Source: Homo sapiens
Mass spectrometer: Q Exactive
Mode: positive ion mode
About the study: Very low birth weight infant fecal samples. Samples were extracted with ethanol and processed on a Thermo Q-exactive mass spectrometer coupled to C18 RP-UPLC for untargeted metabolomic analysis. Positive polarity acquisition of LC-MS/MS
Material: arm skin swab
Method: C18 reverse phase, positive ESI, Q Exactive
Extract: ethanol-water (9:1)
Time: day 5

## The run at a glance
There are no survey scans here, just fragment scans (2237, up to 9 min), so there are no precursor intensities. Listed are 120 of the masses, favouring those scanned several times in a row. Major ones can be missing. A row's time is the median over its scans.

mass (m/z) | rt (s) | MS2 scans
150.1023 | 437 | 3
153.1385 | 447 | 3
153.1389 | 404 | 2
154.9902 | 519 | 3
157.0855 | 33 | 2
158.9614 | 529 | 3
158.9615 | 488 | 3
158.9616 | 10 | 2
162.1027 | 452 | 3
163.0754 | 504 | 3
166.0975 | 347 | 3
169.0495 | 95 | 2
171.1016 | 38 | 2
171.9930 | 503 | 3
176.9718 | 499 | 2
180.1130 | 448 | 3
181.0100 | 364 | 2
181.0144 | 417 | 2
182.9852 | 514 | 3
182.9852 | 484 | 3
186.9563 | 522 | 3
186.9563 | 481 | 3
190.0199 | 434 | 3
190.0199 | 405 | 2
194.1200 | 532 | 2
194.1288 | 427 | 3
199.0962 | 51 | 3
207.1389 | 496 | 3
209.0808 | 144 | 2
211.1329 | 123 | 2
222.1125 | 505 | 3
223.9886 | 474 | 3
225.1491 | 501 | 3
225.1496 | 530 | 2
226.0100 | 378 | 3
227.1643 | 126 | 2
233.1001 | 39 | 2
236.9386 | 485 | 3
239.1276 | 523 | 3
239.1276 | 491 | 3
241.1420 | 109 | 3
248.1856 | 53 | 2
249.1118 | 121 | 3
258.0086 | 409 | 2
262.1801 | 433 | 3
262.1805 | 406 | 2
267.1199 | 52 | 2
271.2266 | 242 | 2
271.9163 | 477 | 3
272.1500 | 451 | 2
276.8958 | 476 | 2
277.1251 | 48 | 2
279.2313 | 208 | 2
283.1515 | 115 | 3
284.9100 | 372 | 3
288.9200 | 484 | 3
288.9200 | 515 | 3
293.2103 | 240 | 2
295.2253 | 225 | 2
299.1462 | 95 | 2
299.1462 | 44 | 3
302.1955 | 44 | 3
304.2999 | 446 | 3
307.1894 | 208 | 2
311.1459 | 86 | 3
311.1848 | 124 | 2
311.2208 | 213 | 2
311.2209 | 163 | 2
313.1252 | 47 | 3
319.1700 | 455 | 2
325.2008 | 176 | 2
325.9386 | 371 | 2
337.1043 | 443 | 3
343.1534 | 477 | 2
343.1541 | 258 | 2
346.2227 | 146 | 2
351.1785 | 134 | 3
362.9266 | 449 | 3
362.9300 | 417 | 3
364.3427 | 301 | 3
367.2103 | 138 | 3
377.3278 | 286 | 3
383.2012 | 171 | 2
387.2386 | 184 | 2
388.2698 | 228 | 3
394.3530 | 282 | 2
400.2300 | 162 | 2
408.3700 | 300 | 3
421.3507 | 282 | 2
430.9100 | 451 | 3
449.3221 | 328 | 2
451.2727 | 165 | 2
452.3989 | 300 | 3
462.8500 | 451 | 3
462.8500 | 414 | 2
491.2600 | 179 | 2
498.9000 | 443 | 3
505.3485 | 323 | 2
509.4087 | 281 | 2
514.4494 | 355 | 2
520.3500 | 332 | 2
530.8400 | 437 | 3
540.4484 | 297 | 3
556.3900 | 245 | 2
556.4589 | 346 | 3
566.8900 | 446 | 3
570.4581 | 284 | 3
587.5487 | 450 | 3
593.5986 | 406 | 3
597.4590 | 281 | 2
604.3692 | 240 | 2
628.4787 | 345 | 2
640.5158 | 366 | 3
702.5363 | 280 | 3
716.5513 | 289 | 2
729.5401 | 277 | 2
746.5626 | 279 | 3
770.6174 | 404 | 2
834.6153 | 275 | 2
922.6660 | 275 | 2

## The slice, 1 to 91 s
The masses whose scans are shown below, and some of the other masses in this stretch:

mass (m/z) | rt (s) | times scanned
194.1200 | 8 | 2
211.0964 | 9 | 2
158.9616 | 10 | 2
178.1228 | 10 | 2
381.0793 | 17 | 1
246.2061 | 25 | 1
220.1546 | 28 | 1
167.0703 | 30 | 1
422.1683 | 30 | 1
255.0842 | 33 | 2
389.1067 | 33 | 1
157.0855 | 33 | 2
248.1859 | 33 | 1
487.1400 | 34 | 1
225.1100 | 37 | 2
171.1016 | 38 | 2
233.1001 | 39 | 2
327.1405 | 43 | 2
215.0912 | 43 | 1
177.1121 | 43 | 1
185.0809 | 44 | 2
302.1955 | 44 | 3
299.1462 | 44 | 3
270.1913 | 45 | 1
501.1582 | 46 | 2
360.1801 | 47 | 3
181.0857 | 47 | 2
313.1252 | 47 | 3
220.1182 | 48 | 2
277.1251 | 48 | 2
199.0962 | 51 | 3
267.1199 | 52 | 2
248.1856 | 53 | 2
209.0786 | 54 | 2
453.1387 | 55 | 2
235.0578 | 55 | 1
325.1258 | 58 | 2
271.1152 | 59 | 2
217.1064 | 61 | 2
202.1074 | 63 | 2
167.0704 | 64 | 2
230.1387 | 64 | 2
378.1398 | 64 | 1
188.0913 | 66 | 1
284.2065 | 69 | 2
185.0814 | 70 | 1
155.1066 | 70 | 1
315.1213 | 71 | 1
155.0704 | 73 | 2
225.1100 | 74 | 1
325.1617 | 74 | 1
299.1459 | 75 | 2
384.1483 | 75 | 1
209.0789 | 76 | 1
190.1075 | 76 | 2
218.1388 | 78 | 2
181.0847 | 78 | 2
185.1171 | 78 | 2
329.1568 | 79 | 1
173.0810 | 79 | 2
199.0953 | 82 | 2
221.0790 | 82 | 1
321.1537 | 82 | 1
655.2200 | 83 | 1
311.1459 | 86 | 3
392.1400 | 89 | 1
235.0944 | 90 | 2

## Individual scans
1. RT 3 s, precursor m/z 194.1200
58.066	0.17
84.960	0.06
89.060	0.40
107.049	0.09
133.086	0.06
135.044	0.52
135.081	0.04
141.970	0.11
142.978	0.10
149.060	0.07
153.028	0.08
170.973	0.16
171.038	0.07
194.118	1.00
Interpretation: C11H16NO2+; most likely C11H15NO2 as [M+H]+. No structure assigned. (p = 0.84).
Annotated peaks:
58.066 = C3H8N+
107.049 = C7H7O+ (C4H9NO lost)
135.044 = C8H7O2+ (C3H9N lost)
135.081 = C9H11O+ (C2H5NO lost)
149.060 = C9H9O2+ (C2H7N lost)
194.118 = C11H16NO2+ precursor

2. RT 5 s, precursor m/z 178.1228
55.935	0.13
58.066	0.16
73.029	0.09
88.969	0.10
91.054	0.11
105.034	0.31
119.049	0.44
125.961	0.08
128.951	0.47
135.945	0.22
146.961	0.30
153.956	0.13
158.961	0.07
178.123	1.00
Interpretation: C11H16NO+; most likely C11H16NO as [M]+. No structure assigned.

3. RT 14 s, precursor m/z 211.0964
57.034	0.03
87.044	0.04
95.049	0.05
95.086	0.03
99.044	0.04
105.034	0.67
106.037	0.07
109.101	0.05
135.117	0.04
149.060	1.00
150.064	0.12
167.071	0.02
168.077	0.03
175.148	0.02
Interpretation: [M+H]+ of C11H14O4; a weak lead is 2-(2-Hydroxyethoxy)ethyl benzoate, O=C(OCCOCCO)c1ccccc1 or something close to it. (p = 0.52). Likely class: Benzene and substituted derivatives.
Structure candidates for C11H14O4 [M+H]+, most likely first:
2-(2-Hydroxyethoxy)ethyl benzoate, O=C(OCCOCCO)c1ccccc1 0.43
none of these 0.57
Annotated peaks:
95.049 = C6H7O+
105.034 = C7H5O+
109.101 = C8H13+
149.060 = C9H9O2+ (C2H6O2 lost)

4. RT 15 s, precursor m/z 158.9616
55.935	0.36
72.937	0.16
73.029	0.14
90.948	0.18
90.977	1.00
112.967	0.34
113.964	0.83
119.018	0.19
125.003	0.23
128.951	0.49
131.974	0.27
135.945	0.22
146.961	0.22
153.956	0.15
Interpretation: Reads as salt cluster ion. (p = 0.80)

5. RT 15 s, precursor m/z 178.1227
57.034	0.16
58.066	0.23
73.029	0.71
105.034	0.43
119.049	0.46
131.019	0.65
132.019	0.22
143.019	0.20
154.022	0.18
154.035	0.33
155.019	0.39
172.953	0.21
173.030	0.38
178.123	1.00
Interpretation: Ion formula probably C11H16NO+. Much of the strong signal is not assigned to this ion.

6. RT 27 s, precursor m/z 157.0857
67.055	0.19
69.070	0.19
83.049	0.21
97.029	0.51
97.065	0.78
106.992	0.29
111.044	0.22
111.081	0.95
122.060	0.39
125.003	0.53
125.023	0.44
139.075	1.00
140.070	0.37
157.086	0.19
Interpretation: C8H13O3+; most likely C8H12O3 as [M+H]+. No structure assigned. (p = 0.74).
Structure candidates for C8H12O3 [M+H]+, most likely first:
6-(2-oxopropyl)oxan-2-one, CC(=O)CC1CCCC(=O)O1 0.07
5-butanoyloxolan-2-one, CCCC(=O)C1CCC(=O)O1 0.05
3-(3-oxobutyl)oxolan-2-one, CC(=O)CCC1CCOC1=O 0.03
none of these 0.85
Annotated peaks:
67.055 = C5H7+ (C3H6O3 lost)
69.070 = C5H9+ (C3H4O3 lost)
83.049 = C5H7O+ (C3H6O2 lost)
97.029 = C5H5O2+ (C3H8O lost)
97.065 = C6H9O+ (C2H4O2 lost)
111.044 = C6H7O2+ (C2H6O lost)
111.081 = C7H11O+ (CH2O2 lost)
139.075 = C8H11O2+ (H2O lost)
157.086 = C8H13O3+ precursor

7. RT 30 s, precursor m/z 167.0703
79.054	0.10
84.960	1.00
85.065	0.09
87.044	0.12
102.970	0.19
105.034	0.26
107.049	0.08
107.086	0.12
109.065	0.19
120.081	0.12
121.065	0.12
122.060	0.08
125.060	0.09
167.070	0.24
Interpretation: Mass differences fit CH2O2 to 121.065. Fragments with one fitting formula: 107.086 C8H11+, 87.044 C4H7O2+, 79.054 C6H7+. Formula: undetermined. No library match.

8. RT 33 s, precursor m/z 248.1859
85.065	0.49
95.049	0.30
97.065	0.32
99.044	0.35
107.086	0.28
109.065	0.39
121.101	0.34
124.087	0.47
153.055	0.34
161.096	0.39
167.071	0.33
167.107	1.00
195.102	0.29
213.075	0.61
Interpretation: Ion formula probably C12H26NO4+. (p = 0.65).
Annotated peaks:
85.065 = C5H9O+
95.049 = C6H7O+
97.065 = C6H9O+
99.044 = C5H7O2+
107.086 = C8H11+
109.065 = C7H9O+
167.107 = C10H15O2+

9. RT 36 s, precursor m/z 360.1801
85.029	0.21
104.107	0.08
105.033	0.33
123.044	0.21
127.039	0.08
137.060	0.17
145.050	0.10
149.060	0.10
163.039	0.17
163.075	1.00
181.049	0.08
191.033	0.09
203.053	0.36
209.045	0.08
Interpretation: Ion formula probably C20H26NO5+. (p = 0.87).
Annotated peaks:
85.029 = C4H5O2+
104.107 = C5H14NO+
105.033 = C7H5O+
123.044 = C7H7O2+
127.039 = C6H7O3+
137.060 = C8H9O2+
145.050 = C6H9O4+
149.060 = C9H9O2+
163.039 = C9H7O3+
163.075 = C10H11O2+
181.049 = C9H9O4+
191.033 = C10H7O4+
209.045 = C10H9O5+

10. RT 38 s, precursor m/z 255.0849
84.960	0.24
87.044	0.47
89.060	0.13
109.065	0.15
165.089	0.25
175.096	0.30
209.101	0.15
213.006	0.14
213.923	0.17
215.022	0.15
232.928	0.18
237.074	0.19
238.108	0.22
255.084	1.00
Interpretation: Ion formula probably C10H16NaO6+. (p = 0.53).
Annotated peaks:
87.044 = C4H7O2+
89.060 = C4H9O2+
109.065 = C7H9O+
165.089 = C8H14NaO2+ (C2H2O4 lost)
175.096 = C8H15O4+ (C2HNaO2 lost)
237.074 = C10H14NaO5+ (H2O lost)
255.084 = C10H16NaO6+ precursor

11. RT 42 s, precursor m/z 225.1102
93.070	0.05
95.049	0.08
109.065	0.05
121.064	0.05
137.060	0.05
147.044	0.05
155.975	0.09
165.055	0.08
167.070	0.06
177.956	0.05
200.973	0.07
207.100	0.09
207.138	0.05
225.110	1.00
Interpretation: C10H18NaO4+; most likely C10H18O4 as [M+Na]+. No structure assigned. This scan alone may not settle the call. (p = 0.76).
Annotated peaks:
93.070 = C7H9+
95.049 = C6H7O+
109.065 = C7H9O+
121.064 = C8H9O+
137.060 = C8H9O2+
207.100 = C10H16NaO3+ (H2O lost)
225.110 = C10H18NaO4+ precursor

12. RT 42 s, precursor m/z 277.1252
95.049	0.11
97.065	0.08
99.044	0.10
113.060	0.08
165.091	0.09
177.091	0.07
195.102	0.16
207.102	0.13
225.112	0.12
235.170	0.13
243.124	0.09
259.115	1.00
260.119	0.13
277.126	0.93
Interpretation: C10H22NaO7+; most likely C10H22O7 as [M+Na]+. No structure assigned. This scan alone may not settle the call. (p = 0.81).
Annotated peaks:
95.049 = C6H7O+
97.065 = C6H9O+
99.044 = C5H7O2+
113.060 = C6H9O2+
259.115 = C10H20NaO6+ (H2O lost)
277.126 = C10H22NaO7+ precursor

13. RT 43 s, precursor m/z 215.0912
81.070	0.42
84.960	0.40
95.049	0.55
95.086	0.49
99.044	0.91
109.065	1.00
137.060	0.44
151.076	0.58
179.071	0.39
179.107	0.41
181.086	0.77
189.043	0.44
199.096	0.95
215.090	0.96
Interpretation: C10H15O5+; most likely C10H14O5 as [M+H]+. No structure assigned. This scan alone may not settle the call. (p = 0.76).
Annotated peaks:
81.070 = C6H9+
95.049 = C6H7O+
95.086 = C7H11+
99.044 = C5H7O2+
109.065 = C7H9O+
137.060 = C8H9O2+ (C2H6O3 lost)
151.076 = C9H11O2+ (CH2O2 + H2O lost)
179.071 = C10H11O3+ (2 H2O lost)
215.090 = C10H15O5+ precursor

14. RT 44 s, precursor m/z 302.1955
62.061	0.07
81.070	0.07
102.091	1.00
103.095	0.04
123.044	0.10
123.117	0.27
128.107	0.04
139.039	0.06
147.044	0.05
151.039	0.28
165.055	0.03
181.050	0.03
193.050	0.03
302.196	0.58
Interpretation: [M+H]+ of C15H27NO5, probably CC1(C)CC(OC(=O)CCC(=O)O)CC(C)(C)N1CCO. (p = 0.71).
Structure candidates for C15H27NO5 [M+H]+, most likely first:
CC1(C)CC(OC(=O)CCC(=O)O)CC(C)(C)N1CCO 0.71
none of these 0.29
Annotated peaks:
62.061 = C2H8NO+
81.070 = C6H9+
102.091 = C5H12NO+
123.044 = C7H7O2+
123.117 = C9H15+
128.107 = C7H14NO+
139.039 = C7H7O3+
147.044 = C9H7O2+
151.039 = C8H7O3+
302.196 = C15H28NO5+ precursor

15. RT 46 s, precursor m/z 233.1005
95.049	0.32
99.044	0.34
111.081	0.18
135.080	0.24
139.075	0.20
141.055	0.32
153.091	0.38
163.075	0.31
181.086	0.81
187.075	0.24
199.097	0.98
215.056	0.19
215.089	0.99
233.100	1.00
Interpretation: Mass differences fit H2O to 215.089. Formula: undetermined. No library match.

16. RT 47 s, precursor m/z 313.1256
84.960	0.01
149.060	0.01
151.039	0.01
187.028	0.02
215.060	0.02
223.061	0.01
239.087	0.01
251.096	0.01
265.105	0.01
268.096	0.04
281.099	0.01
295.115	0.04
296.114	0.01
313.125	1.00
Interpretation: Ion formula probably C13H22NaO7+.

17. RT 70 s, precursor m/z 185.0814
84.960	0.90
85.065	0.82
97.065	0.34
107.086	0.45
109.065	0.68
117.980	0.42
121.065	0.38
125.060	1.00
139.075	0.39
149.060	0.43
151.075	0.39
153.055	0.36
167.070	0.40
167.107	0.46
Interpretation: C9H13O4+; most likely C9H12O4 as [M+H]+. No structure assigned. (p = 0.79).
Annotated peaks:
85.065 = C5H9O+
97.065 = C6H9O+ (C3H4O3 lost)
107.086 = C8H11+ (CH2O4 lost)
109.065 = C7H9O+ (C2H4O3 lost)
121.065 = C8H9O+ (CH2O2 + H2O lost)
125.060 = C7H9O2+ (C2H4O2 lost)
139.075 = C8H11O2+ (CH2O2 lost)
149.060 = C9H9O2+ (2 H2O lost)
153.055 = C8H9O3+ (CH4O lost)
167.070 = C9H11O3+ (H2O lost)

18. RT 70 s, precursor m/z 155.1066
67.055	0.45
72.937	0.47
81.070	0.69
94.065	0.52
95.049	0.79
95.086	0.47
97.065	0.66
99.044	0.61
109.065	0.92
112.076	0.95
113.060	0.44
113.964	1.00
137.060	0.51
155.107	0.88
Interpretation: C9H15O2+; most likely C9H14O2 as [M+H]+. No structure assigned. (p = 0.87).
Annotated peaks:
67.055 = C5H7+ (C4H8O2 lost)
81.070 = C6H9+ (C3H6O2 lost)
95.049 = C6H7O+ (C3H8O lost)
95.086 = C7H11+ (C2H4O2 lost)
97.065 = C6H9O+ (C3H6O lost)
99.044 = C5H7O2+ (C4H8 lost)
109.065 = C7H9O+ (C2H6O lost)
113.060 = C6H9O2+ (C3H6 lost)
155.107 = C9H15O2+ precursor

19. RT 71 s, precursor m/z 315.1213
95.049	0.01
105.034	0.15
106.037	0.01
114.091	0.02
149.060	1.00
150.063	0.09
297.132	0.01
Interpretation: [M+H]+ of C18H18O5, probably Diethylene glycol dibenzoate, O=C(OCCOCCOC(=O)c1ccccc1)c1ccccc1. (p = 0.84).
Structure candidates for C18H18O5 [M+H]+, most likely first:
Diethylene glycol dibenzoate, O=C(OCCOCCOC(=O)c1ccccc1)c1ccccc1 0.84
none of these 0.16
Annotated peaks:
105.034 = C7H5O+ benzoyl
149.060 = C9H9O2+ (*CCOC(=O)c1ccccc1)

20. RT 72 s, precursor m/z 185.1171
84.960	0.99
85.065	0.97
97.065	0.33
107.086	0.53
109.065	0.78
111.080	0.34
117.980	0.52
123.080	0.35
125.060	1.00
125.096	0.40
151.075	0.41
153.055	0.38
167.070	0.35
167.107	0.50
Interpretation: C10H17O3+; most likely C10H16O3 as [M+H]+. No structure assigned. (p = 0.83).
Annotated peaks:
85.065 = C5H9O+
97.065 = C6H9O+ (C4H8O2 lost)
107.086 = C8H11+ (C2H6O3 lost)
109.065 = C7H9O+ (C3H8O2 lost)
111.080 = C7H11O+ (C3H6O2 lost)
125.060 = C7H9O2+ (C3H8O lost)
151.075 = C9H11O2+
167.107 = C10H15O2+ (H2O lost)

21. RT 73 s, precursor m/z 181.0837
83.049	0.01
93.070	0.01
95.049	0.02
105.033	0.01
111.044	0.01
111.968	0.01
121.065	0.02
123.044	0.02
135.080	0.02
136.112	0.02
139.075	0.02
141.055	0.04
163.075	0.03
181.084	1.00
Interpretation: Ion formula probably C8H14NaO3+.

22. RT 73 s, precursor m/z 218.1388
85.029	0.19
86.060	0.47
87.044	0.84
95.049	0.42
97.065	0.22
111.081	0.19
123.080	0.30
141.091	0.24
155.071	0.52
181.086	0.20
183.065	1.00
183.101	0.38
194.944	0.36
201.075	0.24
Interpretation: The ion is C10H20NO4+. (p = 1.00).
Annotated peaks:
85.029 = C4H5O2+
87.044 = C4H7O2+
95.049 = C6H7O+
97.065 = C6H9O+
111.081 = C7H11O+
141.091 = C8H13O2+ (C2H7NO2 lost)
155.071 = C8H11O3+
183.101 = C10H15O3+ (H2O + NH3 lost)

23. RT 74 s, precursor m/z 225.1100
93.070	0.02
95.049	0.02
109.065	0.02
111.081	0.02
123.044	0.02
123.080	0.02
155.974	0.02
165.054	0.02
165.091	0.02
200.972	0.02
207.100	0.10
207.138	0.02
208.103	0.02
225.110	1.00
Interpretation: C10H18NaO4+; most likely C10H18O4 as [M+Na]+. No structure assigned. This scan alone may not settle the call. (p = 0.78).
Structure candidates for C10H18O4 [M+Na]+, most likely first:
Sebacic acid, O=C(O)CCCCCCCCC(=O)O 0.10
none of these 0.90
Annotated peaks:
93.070 = C7H9+
95.049 = C6H7O+
109.065 = C7H9O+
111.081 = C7H11O+
123.044 = C7H7O2+
165.091 = C10H13O2+
207.100 = C10H16NaO3+ (H2O lost)
225.110 = C10H18NaO4+ precursor

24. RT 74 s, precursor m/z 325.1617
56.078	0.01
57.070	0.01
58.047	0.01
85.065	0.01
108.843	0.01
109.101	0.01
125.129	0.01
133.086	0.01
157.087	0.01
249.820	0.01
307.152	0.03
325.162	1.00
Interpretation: Ion formula probably C15H26NaO6+. (p = 0.73).
Annotated peaks:
57.070 = C4H9+
85.065 = C5H9O+
109.101 = C8H13+
133.086 = C6H13O3+
157.087 = C8H13O3+
307.152 = C15H24NaO5+ (H2O lost)
325.162 = C15H26NaO6+ precursor

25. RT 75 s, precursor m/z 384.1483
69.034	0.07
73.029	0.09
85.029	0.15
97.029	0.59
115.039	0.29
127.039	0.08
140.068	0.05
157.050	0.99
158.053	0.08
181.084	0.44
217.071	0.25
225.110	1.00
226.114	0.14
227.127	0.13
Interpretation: C14H26NO11+; most likely C14H22O11 as [M+NH4]+. No structure assigned. (p = 0.94). Likely class: Organooxygen compounds.
Annotated peaks:
69.034 = C4H5O+
73.029 = C3H5O2+
85.029 = C4H5O2+
97.029 = C5H5O2+
115.039 = C5H7O3+
127.039 = C6H7O3+
157.050 = C7H9O4+
217.071 = C9H13O6+
227.127 = C12H19O4+

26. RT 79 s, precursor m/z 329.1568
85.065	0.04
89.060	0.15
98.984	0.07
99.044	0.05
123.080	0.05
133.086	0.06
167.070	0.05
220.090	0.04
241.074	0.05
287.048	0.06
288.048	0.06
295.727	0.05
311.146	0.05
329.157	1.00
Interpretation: Ion formula probably C14H26NaO7+. This ion alone may not settle the call. (p = 0.60).
Annotated peaks:
85.065 = C5H9O+
89.060 = C4H9O2+
99.044 = C5H7O2+
133.086 = C6H13O3+
167.070 = C9H11O3+
311.146 = C14H24NaO6+ (H2O lost)
329.157 = C14H26NaO7+ precursor

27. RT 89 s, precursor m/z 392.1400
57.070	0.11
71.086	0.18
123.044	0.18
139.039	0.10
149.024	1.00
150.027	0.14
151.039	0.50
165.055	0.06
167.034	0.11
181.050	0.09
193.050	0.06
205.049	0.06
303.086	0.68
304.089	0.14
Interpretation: Fragments with one fitting formula: 71.086 C5H11+, 57.070 C4H9+. Formula: undetermined. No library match.

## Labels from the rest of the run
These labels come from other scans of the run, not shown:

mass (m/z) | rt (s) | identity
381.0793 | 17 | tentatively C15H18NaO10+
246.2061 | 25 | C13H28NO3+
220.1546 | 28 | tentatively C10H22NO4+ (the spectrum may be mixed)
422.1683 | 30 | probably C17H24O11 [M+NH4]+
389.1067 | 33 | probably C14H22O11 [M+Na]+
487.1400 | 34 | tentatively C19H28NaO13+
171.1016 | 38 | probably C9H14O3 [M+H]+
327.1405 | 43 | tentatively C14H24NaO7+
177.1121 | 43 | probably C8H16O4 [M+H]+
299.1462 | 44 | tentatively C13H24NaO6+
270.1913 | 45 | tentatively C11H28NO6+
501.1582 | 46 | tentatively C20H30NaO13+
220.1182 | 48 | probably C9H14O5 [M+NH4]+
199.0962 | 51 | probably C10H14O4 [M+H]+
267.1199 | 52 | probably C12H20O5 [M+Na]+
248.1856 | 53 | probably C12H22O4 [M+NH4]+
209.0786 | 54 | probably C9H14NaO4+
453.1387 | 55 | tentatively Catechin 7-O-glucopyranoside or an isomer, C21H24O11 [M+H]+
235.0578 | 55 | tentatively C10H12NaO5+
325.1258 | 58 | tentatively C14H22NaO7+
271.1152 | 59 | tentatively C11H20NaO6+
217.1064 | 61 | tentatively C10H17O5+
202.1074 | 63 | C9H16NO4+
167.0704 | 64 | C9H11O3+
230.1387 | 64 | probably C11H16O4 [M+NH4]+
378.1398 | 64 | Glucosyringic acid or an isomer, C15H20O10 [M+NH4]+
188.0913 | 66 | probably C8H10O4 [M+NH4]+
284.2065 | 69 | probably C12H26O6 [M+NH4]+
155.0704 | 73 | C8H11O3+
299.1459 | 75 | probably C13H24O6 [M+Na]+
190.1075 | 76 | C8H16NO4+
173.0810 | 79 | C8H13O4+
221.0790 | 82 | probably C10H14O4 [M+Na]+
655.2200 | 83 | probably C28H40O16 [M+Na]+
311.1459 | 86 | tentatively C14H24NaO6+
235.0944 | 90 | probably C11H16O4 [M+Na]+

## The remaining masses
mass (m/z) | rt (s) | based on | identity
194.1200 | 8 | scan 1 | probably C11H15NO2 [M+H]+
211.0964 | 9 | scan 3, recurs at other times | tentatively 2-(2-Hydroxyethoxy)ethyl benzoate or an isomer, C11H14O4 [M+H]+, usually a lab contaminant (perhaps background, or a peak's tail)
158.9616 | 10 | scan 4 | probably a salt cluster ion
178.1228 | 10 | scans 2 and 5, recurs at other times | probably C11H16NO [M]+ (perhaps background, or a peak's tail)
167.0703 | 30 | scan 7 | unlabelled
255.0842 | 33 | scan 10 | tentatively C10H16NaO6+
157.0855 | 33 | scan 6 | probably C8H12O3 [M+H]+
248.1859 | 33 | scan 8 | tentatively C12H26NO4+
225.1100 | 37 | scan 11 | probably C10H18O4 [M+Na]+
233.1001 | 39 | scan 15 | unlabelled
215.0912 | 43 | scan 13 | probably C10H14O5 [M+H]+
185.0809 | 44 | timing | probably [M+H-H2O]+ of the molecule that gives 220.1182 (C9H14O5)
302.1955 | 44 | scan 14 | likely CC1(C)CC(OC(=O)CCC(=O)O)CC(C)(C)N1CCO, C15H27NO5 [M+H]+, usually a lab contaminant
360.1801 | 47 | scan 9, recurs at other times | tentatively C20H26NO5+ (perhaps background, or a peak's tail)
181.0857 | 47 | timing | probably [M+H-H2O]+ of the molecule that gives 199.0962 (C10H14O4)
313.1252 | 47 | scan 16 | tentatively C13H22NaO7+
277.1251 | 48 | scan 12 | probably C10H22O7 [M+Na]+
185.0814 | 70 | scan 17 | probably C9H12O4 [M+H]+
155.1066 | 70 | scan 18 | probably C9H14O2 [M+H]+
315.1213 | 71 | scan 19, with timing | likely Diethylene glycol dibenzoate, C18H18O5 [M+H]+, usually a lab contaminant, though it may just be [M+K]+ of the molecule that gives 299.1459 (C13H24O6)
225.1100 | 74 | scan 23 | probably C10H18O4 [M+Na]+
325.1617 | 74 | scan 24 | tentatively C15H26NaO6+
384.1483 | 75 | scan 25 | probably C14H22O11 [M+NH4]+
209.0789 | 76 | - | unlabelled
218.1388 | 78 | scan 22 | C10H20NO4+
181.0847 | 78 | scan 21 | tentatively C8H14NaO3+
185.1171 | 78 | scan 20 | probably C10H16O3 [M+H]+
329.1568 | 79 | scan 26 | tentatively C14H26NaO7+
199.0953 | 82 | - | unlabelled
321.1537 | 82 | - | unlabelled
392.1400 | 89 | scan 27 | unlabelled

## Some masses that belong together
- At 48 s, 2 masses probably come from one molecule, C9H14O5: 220.1182 [M+NH4]+ and 185.0809 [M+H-H2O]+.
- At 51 s, 2 masses probably come from one molecule, C10H14O4: 199.0962 [M+H]+ and 181.0857 [M+H-H2O]+.